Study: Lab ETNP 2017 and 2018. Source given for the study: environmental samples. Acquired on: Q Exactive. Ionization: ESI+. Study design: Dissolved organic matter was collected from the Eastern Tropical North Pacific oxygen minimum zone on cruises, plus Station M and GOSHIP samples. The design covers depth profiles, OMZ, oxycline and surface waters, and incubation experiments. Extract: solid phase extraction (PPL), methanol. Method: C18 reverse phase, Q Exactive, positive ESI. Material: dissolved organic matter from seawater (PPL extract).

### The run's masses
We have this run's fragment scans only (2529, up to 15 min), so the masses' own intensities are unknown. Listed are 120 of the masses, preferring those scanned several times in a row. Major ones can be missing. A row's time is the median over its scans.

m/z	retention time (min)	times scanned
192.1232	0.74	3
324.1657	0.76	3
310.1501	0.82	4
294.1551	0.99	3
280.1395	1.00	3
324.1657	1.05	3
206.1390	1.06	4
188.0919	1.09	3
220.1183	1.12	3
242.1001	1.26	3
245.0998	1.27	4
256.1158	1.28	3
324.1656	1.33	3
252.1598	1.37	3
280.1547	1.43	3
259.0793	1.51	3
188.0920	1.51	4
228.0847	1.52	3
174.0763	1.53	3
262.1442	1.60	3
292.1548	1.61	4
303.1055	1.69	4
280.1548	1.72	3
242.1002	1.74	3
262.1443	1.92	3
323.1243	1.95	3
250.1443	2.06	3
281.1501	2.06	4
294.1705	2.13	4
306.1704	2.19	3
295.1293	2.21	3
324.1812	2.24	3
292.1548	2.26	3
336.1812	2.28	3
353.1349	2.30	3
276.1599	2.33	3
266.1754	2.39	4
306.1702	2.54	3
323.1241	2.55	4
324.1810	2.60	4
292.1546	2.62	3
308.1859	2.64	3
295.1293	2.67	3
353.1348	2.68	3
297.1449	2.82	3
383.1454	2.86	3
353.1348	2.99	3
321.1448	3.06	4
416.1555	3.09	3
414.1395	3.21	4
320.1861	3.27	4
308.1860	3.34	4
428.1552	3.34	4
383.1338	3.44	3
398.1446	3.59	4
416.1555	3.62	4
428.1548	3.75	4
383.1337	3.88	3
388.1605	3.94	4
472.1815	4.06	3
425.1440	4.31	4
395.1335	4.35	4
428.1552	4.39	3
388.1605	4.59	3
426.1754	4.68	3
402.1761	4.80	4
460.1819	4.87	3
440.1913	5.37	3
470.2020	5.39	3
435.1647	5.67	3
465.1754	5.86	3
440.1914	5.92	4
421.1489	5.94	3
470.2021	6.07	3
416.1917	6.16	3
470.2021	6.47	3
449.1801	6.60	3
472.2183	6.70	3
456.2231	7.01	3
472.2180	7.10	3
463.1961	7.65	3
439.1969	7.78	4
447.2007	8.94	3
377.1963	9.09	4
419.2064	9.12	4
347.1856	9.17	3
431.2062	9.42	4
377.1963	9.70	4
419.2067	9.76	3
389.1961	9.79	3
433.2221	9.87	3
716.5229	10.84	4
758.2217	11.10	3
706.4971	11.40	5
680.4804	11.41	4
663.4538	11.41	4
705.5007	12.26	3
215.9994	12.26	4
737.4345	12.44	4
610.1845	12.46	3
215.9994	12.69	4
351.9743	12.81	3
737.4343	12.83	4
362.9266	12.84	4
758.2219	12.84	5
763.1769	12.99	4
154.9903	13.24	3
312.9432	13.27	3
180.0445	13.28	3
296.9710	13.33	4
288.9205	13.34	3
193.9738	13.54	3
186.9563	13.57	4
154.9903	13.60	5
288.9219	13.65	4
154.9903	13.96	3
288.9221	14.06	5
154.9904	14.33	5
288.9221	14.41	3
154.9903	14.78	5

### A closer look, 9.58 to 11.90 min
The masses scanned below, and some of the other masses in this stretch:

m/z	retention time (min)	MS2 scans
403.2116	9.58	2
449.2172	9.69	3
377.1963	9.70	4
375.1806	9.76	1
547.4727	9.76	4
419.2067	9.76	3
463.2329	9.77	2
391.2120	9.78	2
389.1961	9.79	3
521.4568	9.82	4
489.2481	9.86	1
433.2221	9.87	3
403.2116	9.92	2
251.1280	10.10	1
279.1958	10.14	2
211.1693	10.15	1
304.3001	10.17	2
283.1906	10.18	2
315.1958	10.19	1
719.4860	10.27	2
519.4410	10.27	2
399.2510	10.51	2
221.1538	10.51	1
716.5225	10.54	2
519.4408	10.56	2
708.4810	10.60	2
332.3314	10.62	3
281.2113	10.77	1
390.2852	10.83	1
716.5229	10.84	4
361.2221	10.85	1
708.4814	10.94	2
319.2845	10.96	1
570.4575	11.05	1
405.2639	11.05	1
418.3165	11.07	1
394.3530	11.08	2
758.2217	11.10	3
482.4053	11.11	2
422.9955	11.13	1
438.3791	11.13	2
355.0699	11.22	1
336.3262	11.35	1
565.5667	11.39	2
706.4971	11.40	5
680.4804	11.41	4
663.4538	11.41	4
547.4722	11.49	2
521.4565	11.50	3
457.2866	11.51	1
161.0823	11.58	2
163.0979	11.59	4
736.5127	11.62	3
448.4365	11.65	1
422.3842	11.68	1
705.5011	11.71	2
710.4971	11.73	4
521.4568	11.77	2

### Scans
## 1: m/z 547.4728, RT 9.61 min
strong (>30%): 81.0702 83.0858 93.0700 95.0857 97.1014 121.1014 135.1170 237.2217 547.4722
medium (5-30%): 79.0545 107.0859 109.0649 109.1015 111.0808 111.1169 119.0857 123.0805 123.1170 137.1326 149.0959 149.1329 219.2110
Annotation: Composition C35H63O4+; not identified further. Class: Glycerolipids.
Assigned peaks:
79.0545 C6H7+
81.0702 C6H9+
83.0858 C6H11+
93.0700 C7H9+
95.0857 C7H11+
97.1014 C7H13+
107.0859 C8H11+
109.0649 C7H9O+
109.1015 C8H13+
111.0808 C7H11O+
111.1169 C8H15+
119.0857 C9H11+
121.1014 C9H13+
123.0805 C8H11O+
123.1170 C9H15+
135.1170 C10H15+
137.1326 C10H17+
149.0959 C10H13O+
149.1329 C11H17+
219.2110 C16H27+
237.2217 C16H29O+
547.4722 C35H63O4+ (precursor)

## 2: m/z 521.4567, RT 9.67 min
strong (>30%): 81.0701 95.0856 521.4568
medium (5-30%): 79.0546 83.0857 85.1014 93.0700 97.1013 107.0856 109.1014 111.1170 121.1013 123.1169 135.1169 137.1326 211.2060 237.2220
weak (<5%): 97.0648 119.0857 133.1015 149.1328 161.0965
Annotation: Composition C33H61O4+; not identified further. Class: Glycerolipids.
Assigned peaks:
79.0546 C6H7+
81.0701 C6H9+
83.0857 C6H11+
85.1014 C6H13+
93.0700 C7H9+
95.0856 C7H11+
97.0648 C6H9O+
97.1013 C7H13+
107.0856 C8H11+
109.1014 C8H13+
111.1170 C8H15+
119.0857 C9H11+
121.1013 C9H13+
123.1169 C9H15+
133.1015 C10H13+
135.1169 C10H15+
137.1326 C10H17+
149.1328 C11H17+
161.0965 C11H13O+
211.2060 C14H27O+
237.2220 C16H29O+
521.4568 C33H61O4+ (precursor)

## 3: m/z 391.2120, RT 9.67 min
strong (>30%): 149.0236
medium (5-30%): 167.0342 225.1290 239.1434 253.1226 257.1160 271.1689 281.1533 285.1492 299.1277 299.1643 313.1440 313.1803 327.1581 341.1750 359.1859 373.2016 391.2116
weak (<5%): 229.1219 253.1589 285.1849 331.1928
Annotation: Composition C22H31O6+; not identified further.
Assigned peaks:
149.0236 C8H5O3+
167.0342 C8H7O4+
229.1219 C15H17O2+ (C7H14O4 lost)
239.1434 C17H19O+ (C5H12O5 lost)
253.1589 C18H21O+ (C4H10O5 lost)
271.1689 C18H23O2+ (C4H8O4 lost)
281.1533 C19H21O2+
285.1492 C18H21O3+ (C4H10O3 lost)
285.1849 C19H25O2+ (C3H6O4 lost)
299.1643 C19H23O3+ (C3H8O3 lost)
313.1440 C19H21O4+
313.1803 C20H25O3+ (C2H6O3 lost)
341.1750 C21H25O4+
359.1859 C21H27O5+ (CH4O lost)
373.2016 C22H29O5+ (H2O lost)
391.2116 C22H31O6+ (precursor)

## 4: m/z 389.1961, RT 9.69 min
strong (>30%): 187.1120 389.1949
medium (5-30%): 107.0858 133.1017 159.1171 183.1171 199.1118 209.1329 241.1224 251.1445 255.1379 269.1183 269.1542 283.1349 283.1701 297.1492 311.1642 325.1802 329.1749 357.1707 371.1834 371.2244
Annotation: Composition C22H29O6+; not identified further.
Assigned peaks:
107.0858 C8H11+
133.1017 C10H13+
159.1171 C12H15+
183.1171 C14H15+
187.1120 C13H15O+
199.1118 C14H15O+ (C8H14O5 lost)
209.1329 C16H17+ (C6H12O6 lost)
241.1224 C16H17O2+ (C6H12O4 lost)
255.1379 C17H19O2+ (C5H10O4 lost)
269.1183 C17H17O3+ (C5H12O3 lost)
269.1542 C18H21O2+ (C4H8O4 lost)
283.1701 C19H23O2+ (C3H6O4 lost)
297.1492 C19H21O3+ (C3H8O3 lost)
311.1642 C20H23O3+ (C2H6O3 lost)
325.1802 C21H25O3+ (CH2O2 + H2O lost)
329.1749 C20H25O4+ (C2H4O2 lost)
357.1707 C21H25O5+ (CH4O lost)
389.1949 C22H29O6+ (precursor)

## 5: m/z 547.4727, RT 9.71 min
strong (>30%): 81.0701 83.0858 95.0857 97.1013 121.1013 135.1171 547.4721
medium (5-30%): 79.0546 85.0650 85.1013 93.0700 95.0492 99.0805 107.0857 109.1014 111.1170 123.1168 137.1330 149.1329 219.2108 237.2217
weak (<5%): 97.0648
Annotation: Composition C35H63O4+; not identified further. Class: Glycerolipids.
Assigned peaks:
79.0546 C6H7+
81.0701 C6H9+
83.0858 C6H11+
85.0650 C5H9O+
85.1013 C6H13+
93.0700 C7H9+
95.0492 C6H7O+
95.0857 C7H11+
97.0648 C6H9O+
97.1013 C7H13+
99.0805 C6H11O+
107.0857 C8H11+
109.1014 C8H13+
111.1170 C8H15+
121.1013 C9H13+
123.1168 C9H15+
135.1171 C10H15+
137.1330 C10H17+
149.1329 C11H17+
219.2108 C16H27+
237.2217 C16H29O+
547.4721 C35H63O4+ (precursor)

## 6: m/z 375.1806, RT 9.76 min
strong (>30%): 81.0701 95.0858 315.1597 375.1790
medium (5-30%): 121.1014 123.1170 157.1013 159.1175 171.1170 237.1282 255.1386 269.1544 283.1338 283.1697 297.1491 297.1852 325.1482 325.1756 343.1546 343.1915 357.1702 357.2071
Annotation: Composition C21H27O6+; not identified further.
Assigned peaks:
81.0701 C6H9+
95.0858 C7H11+
121.1014 C9H13+
123.1170 C9H15+
157.1013 C12H13+
159.1175 C12H15+
171.1170 C13H15+
237.1282 C17H17O+ (C4H10O5 lost)
255.1386 C17H19O2+ (C4H8O4 lost)
269.1544 C18H21O2+ (C3H6O4 lost)
283.1338 C18H19O3+ (C3H8O3 lost)
283.1697 C19H23O2+ (C2H4O4 lost)
297.1491 C19H21O3+ (C2H6O3 lost)
297.1852 C20H25O2+ (CH2O4 lost)
315.1597 C19H23O4+ (C2H4O2 lost)
343.1546 C20H23O5+ (CH4O lost)
357.1702 C21H25O5+ (H2O lost)
375.1790 C21H27O6+ (precursor)

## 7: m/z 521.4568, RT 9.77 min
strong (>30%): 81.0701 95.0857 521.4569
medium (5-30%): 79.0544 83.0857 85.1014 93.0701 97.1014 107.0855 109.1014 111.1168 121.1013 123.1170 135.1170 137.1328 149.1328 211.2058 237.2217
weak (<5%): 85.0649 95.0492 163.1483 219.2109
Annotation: Composition C33H61O4+; not identified further. Class: Glycerolipids.
Assigned peaks:
79.0544 C6H7+
81.0701 C6H9+
83.0857 C6H11+
85.0649 C5H9O+
85.1014 C6H13+
93.0701 C7H9+
95.0492 C6H7O+
95.0857 C7H11+
97.1014 C7H13+
107.0855 C8H11+
109.1014 C8H13+
111.1168 C8H15+
121.1013 C9H13+
123.1170 C9H15+
135.1170 C10H15+
137.1328 C10H17+
149.1328 C11H17+
163.1483 C12H19+
211.2058 C14H27O+
219.2109 C16H27+
237.2217 C16H29O+
521.4569 C33H61O4+ (precursor)

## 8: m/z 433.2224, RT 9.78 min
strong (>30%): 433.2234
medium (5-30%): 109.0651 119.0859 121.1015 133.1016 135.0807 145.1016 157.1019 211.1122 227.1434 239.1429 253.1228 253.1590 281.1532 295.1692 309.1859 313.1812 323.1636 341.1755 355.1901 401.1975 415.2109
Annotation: Composition C24H33O7+; not identified further.
Assigned peaks:
109.0651 C7H9O+
119.0859 C9H11+
121.1015 C9H13+
133.1016 C10H13+
135.0807 C9H11O+
145.1016 C11H13+
157.1019 C12H13+
211.1122 C15H15O+
227.1434 C16H19O+
239.1429 C17H19O+ (C7H14O6 lost)
253.1228 C17H17O2+ (C7H16O5 lost)
253.1590 C18H21O+ (C6H12O6 lost)
281.1532 C19H21O2+ (C5H12O5 lost)
295.1692 C20H23O2+ (C4H10O5 lost)
309.1859 C21H25O2+ (C3H8O5 lost)
313.1812 C20H25O3+ (C4H8O4 lost)
323.1636 C21H23O3+
341.1755 C21H25O4+ (C3H8O3 lost)
355.1901 C22H27O4+ (C2H6O3 lost)
401.1975 C23H29O6+ (CH4O lost)
415.2109 C24H31O6+ (H2O lost)
433.2234 C24H33O7+ (precursor)

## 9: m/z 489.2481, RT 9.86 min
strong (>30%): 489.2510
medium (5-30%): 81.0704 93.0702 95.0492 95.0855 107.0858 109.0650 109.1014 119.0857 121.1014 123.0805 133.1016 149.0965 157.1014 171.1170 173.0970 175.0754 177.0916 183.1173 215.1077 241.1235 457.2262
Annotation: Ion formula probably C27H37O8+.
Assigned peaks:
81.0704 C6H9+
93.0702 C7H9+
95.0492 C6H7O+
95.0855 C7H11+
107.0858 C8H11+
109.0650 C7H9O+
109.1014 C8H13+
119.0857 C9H11+
121.1014 C9H13+
123.0805 C8H11O+
133.1016 C10H13+
149.0965 C10H13O+
157.1014 C12H13+
171.1170 C13H15+
173.0970 C12H13O+
175.0754 C11H11O2+
177.0916 C11H13O2+
183.1173 C14H15+
215.1077 C14H15O2+
241.1235 C16H17O2+
489.2510 C27H37O8+ (precursor)

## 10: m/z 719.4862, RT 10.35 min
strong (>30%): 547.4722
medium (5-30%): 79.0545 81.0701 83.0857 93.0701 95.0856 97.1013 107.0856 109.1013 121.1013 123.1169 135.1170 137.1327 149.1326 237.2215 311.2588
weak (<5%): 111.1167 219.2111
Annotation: Ion formula probably C38H72O10P+.
Assigned peaks:
79.0545 C6H7+
81.0701 C6H9+
83.0857 C6H11+
93.0701 C7H9+
95.0856 C7H11+
97.1013 C7H13+
107.0856 C8H11+
109.1013 C8H13+
111.1167 C8H15+
121.1013 C9H13+
123.1169 C9H15+
135.1170 C10H15+
137.1327 C10H17+
149.1326 C11H17+
237.2215 C16H29O+
311.2588 C19H35O3+
547.4722 C35H63O4+ (C3H9O6P lost)

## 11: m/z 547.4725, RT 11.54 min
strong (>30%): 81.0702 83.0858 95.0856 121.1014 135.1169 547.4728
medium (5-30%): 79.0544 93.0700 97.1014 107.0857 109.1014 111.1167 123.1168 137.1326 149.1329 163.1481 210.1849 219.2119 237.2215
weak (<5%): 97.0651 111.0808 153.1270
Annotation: Composition C35H63O4+; not identified further. Class: Glycerolipids.
Assigned peaks:
79.0544 C6H7+
81.0702 C6H9+
83.0858 C6H11+
93.0700 C7H9+
95.0856 C7H11+
97.0651 C6H9O+
97.1014 C7H13+
107.0857 C8H11+
109.1014 C8H13+
111.0808 C7H11O+
111.1167 C8H15+
121.1014 C9H13+
123.1168 C9H15+
135.1169 C10H15+
137.1326 C10H17+
149.1329 C11H17+
153.1270 C10H17O+
163.1481 C12H19+
219.2119 C16H27+
237.2215 C16H29O+
547.4728 C35H63O4+ (precursor)

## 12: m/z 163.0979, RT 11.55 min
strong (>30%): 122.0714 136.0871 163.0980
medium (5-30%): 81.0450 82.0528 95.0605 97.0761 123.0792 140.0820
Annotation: Composition C8H11N4+; not identified further.
Assigned peaks:
81.0450 C4H5N2+ (C4H6N2 lost)
95.0605 C5H7N2+ (C3H4N2 lost)
97.0761 C5H9N2+ (C3H2N2 lost)
122.0714 C6H8N3+ (C2H3N lost)
123.0792 C6H9N3+•
136.0871 C7H10N3+ (HCN lost)
163.0980 C8H11N4+ (precursor)

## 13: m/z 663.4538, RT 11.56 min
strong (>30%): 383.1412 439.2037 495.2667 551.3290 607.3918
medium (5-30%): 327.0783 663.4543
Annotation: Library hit: Tris(2,4-di-tert-butylphenyl)phosphate; C42H63O4P; [M+H]+; CC(C)(C)c1ccc(OP(=O)(Oc2ccc(C(C)(C)C)cc2C(C)(C)C)Oc2ccc(C(C)(C)C)cc2C(C)(C)C)c(C(C)(C)C)c1. Compound class: Organic acids and derivatives > Organic phosphoric acids and derivatives.
Assigned peaks:
383.1412 C22H24O4P+
439.2037 C26H32O4P+
495.2667 C30H40O4P+ (C12H24 lost)
551.3290 C34H48O4P+ (C8H16 lost)
607.3918 C38H56O4P+ (C4H8 lost)
663.4543 C42H64O4P+ (precursor)

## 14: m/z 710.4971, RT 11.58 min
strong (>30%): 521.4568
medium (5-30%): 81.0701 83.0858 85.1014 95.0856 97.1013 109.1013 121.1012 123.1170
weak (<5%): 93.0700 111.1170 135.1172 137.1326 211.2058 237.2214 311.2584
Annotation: [M+NH4]+ of PG 30:1, C36H69O10P (rule-based lipid annotation).
Assigned peaks:
81.0701 C6H9+
83.0858 C6H11+
85.1014 C6H13+
95.0856 C7H11+
97.1013 C7H13+
109.1013 C8H13+
111.1170 C8H15+
121.1012 C9H13+
123.1170 C9H15+
135.1172 C10H15+
211.2058 C14H27O+
237.2214 C16H29O+
521.4568 C33H61O4+

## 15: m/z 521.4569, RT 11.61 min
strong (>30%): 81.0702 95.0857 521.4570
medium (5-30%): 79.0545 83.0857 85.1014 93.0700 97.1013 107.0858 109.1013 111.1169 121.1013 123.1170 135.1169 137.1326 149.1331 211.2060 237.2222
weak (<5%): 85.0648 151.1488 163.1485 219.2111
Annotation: Composition C33H61O4+; not identified further. Class: Glycerolipids.
Assigned peaks:
79.0545 C6H7+
81.0702 C6H9+
83.0857 C6H11+
85.0648 C5H9O+
85.1014 C6H13+
93.0700 C7H9+
95.0857 C7H11+
97.1013 C7H13+
107.0858 C8H11+
109.1013 C8H13+
111.1169 C8H15+
121.1013 C9H13+
123.1170 C9H15+
135.1169 C10H15+
137.1326 C10H17+
149.1331 C11H17+
163.1485 C12H19+
211.2060 C14H27O+
219.2111 C16H27+
237.2222 C16H29O+
521.4570 C33H61O4+ (precursor)

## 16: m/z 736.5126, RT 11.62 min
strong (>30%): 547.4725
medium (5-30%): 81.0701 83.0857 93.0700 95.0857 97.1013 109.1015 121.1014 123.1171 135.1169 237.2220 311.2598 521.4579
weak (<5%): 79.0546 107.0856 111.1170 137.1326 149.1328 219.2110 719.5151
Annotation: [M+NH4]+ of PG 32:2, C38H71O10P (rule-based lipid annotation).
Assigned peaks:
81.0701 C6H9+
83.0857 C6H11+
93.0700 C7H9+
95.0857 C7H11+
97.1013 C7H13+
107.0856 C8H11+
109.1015 C8H13+
111.1170 C8H15+
121.1014 C9H13+
123.1171 C9H15+
135.1169 C10H15+
219.2110 C16H27+
237.2220 C16H29O+
521.4579 C33H61O4+
547.4725 C35H63O4+

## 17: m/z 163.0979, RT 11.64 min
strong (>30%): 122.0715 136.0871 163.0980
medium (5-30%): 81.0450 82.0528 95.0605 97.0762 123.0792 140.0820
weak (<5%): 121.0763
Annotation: Composition C8H11N4+; not identified further.
Assigned peaks:
81.0450 C4H5N2+ (C4H6N2 lost)
95.0605 C5H7N2+ (C3H4N2 lost)
97.0762 C5H9N2+ (C3H2N2 lost)
122.0715 C6H8N3+ (C2H3N lost)
123.0792 C6H9N3+•
136.0871 C7H10N3+ (HCN lost)
163.0980 C8H11N4+ (precursor)

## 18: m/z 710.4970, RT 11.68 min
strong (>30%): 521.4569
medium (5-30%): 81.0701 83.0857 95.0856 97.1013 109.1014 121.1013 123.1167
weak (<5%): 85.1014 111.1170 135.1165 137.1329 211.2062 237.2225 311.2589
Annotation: [M+NH4]+ of PG 30:1, C36H69O10P (rule-based lipid annotation). Only the total of carbons and double bonds is known.
Assigned peaks:
81.0701 C6H9+
83.0857 C6H11+
85.1014 C6H13+
95.0856 C7H11+
97.1013 C7H13+
109.1014 C8H13+
111.1170 C8H15+
121.1013 C9H13+
123.1167 C9H15+
135.1165 C10H15+
211.2062 C14H27O+
521.4569 C33H61O4+

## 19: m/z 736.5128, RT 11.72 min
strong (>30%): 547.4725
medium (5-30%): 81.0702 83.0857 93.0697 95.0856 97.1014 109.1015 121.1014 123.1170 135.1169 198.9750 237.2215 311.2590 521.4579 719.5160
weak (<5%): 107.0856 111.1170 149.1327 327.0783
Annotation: Lipid: PG 32:2 (C38H71O10P, [M+NH4]+).
Assigned peaks:
81.0702 C6H9+
83.0857 C6H11+
93.0697 C7H9+
95.0856 C7H11+
97.1014 C7H13+
107.0856 C8H11+
109.1015 C8H13+
121.1014 C9H13+
123.1170 C9H15+
135.1169 C10H15+
237.2215 C16H29O+
311.2590 C19H35O3+
521.4579 C33H61O4+
547.4725 C35H63O4+

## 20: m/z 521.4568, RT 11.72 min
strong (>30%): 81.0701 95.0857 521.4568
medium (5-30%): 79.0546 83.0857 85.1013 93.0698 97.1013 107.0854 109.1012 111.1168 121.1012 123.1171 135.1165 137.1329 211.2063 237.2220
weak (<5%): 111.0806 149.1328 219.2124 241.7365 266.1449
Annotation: Composition C33H61O4+; not identified further. Class: Glycerolipids.
Assigned peaks:
79.0546 C6H7+
81.0701 C6H9+
83.0857 C6H11+
85.1013 C6H13+
93.0698 C7H9+
95.0857 C7H11+
97.1013 C7H13+
107.0854 C8H11+
109.1012 C8H13+
111.0806 C7H11O+
111.1168 C8H15+
121.1012 C9H13+
123.1171 C9H15+
135.1165 C10H15+
137.1329 C10H17+
149.1328 C11H17+
211.2063 C14H27O+
237.2220 C16H29O+
521.4568 C33H61O4+ (precursor)

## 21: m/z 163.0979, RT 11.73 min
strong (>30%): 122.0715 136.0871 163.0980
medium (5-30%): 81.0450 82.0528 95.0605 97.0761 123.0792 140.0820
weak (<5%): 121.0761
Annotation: Composition C8H11N4+; not identified further.
Assigned peaks:
81.0450 C4H5N2+ (C4H6N2 lost)
95.0605 C5H7N2+ (C3H4N2 lost)
97.0761 C5H9N2+ (C3H2N2 lost)
122.0715 C6H8N3+ (C2H3N lost)
123.0792 C6H9N3+•
136.0871 C7H10N3+ (HCN lost)
163.0980 C8H11N4+ (precursor)

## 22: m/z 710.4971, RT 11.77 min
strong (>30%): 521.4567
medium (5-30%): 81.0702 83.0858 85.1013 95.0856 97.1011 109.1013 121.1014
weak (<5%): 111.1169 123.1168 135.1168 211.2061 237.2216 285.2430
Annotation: Level 3: PG 30:1 | C36H69O10P | [M+NH4]+.
Assigned peaks:
81.0702 C6H9+
83.0858 C6H11+
85.1013 C6H13+
95.0856 C7H11+
97.1011 C7H13+
109.1013 C8H13+
111.1169 C8H15+
121.1014 C9H13+
123.1168 C9H15+
135.1168 C10H15+
211.2061 C14H27O+
521.4567 C33H61O4+

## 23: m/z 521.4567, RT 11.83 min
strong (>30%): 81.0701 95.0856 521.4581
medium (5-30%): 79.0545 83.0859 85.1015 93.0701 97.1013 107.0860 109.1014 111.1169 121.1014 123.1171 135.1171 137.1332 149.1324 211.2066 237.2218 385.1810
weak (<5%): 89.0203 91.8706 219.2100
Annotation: Composition C33H61O4+; not identified further. Class: Glycerolipids.
Assigned peaks:
79.0545 C6H7+
81.0701 C6H9+
83.0859 C6H11+
85.1015 C6H13+
93.0701 C7H9+
95.0856 C7H11+
97.1013 C7H13+
107.0860 C8H11+
109.1014 C8H13+
111.1169 C8H15+
121.1014 C9H13+
123.1171 C9H15+
135.1171 C10H15+
137.1332 C10H17+
149.1324 C11H17+
211.2066 C14H27O+
237.2218 C16H29O+
521.4581 C33H61O4+ (precursor)

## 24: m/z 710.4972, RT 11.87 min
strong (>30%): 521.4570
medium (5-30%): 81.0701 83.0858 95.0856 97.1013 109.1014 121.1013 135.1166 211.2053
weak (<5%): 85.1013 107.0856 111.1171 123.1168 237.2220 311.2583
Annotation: [M+NH4]+ of PG 30:1, C36H69O10P (rule-based lipid annotation).
Assigned peaks:
81.0701 C6H9+
83.0858 C6H11+
85.1013 C6H13+
95.0856 C7H11+
97.1013 C7H13+
109.1014 C8H13+
121.1013 C9H13+
123.1168 C9H15+
135.1166 C10H15+
211.2053 C14H27O+
521.4570 C33H61O4+

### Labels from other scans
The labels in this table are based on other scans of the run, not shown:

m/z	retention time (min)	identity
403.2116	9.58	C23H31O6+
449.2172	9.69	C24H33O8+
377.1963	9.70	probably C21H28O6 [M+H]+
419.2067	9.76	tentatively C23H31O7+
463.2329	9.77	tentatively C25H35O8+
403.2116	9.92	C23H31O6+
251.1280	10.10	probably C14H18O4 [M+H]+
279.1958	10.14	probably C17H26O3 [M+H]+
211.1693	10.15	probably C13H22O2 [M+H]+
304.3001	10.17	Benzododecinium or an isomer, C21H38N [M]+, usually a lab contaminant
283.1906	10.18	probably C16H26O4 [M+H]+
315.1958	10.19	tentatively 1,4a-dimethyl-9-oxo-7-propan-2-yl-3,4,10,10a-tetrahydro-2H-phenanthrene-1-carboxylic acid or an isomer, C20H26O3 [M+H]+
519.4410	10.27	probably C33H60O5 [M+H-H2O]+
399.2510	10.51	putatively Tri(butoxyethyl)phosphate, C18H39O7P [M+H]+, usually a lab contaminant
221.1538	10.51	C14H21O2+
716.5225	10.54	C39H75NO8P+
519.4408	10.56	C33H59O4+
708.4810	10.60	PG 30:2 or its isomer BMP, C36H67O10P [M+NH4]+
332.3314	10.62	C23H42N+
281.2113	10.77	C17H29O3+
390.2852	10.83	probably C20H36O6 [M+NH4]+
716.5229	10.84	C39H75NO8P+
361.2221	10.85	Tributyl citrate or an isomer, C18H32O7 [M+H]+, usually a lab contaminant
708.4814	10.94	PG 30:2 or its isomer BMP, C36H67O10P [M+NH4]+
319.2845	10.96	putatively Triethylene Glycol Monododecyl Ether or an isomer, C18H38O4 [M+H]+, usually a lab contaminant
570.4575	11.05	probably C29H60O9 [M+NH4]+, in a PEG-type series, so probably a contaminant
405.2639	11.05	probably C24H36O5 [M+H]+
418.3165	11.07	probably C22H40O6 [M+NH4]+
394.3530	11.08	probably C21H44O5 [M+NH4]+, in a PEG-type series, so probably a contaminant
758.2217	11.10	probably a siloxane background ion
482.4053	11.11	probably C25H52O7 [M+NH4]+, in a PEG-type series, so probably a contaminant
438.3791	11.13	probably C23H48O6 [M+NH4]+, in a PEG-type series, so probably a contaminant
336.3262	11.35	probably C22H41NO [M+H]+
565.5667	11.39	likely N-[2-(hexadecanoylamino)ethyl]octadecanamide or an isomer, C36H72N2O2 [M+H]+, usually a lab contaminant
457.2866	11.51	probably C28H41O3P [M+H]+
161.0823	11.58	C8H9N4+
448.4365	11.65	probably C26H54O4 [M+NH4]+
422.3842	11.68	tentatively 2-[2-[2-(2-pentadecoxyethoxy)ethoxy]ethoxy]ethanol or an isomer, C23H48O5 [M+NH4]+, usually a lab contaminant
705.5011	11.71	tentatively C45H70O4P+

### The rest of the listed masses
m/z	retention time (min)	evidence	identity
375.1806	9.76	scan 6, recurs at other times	C21H27O6+ (perhaps background, or a peak's tail)
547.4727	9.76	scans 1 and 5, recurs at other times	C35H63O4+ (perhaps background, or a peak's tail)
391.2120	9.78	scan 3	C22H31O6+
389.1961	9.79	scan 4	C22H29O6+
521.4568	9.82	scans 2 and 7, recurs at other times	C33H61O4+ (perhaps background, or a peak's tail)
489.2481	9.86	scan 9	tentatively C27H37O8+
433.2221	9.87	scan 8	C24H33O7+
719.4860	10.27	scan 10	tentatively C38H72O10P+
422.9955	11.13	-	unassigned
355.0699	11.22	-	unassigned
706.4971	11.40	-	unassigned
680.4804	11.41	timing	probably [M+NH4]+ of the molecule that gives 663.4538 (putatively Tris(2,4-di-tert-butylphenyl)phosphate), usually a lab contaminant
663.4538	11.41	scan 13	putatively Tris(2,4-di-tert-butylphenyl)phosphate, C42H63O4P [M+H]+, usually a lab contaminant
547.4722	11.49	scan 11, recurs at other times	C35H63O4+ (perhaps background, or a peak's tail)
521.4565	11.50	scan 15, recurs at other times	C33H61O4+ (perhaps background, or a peak's tail)
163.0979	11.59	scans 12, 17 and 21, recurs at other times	C8H11N4+ (perhaps background, or a peak's tail)
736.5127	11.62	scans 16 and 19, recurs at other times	PG 32:2 or its isomer BMP, C38H71O10P [M+NH4]+ (perhaps background, or a peak's tail)
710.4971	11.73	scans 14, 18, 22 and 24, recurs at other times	PG 30:1 or its isomer BMP, C36H69O10P [M+NH4]+ (perhaps background, or a peak's tail)
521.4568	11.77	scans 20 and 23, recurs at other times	C33H61O4+ (perhaps background, or a peak's tail)

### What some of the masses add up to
- At 11.41 min, 2 masses probably come from one molecule, putatively Tris(2,4-di-tert-butylphenyl)phosphate (C42H63O4P), usually a lab contaminant: 663.4538 [M+H]+ and 680.4804 [M+NH4]+.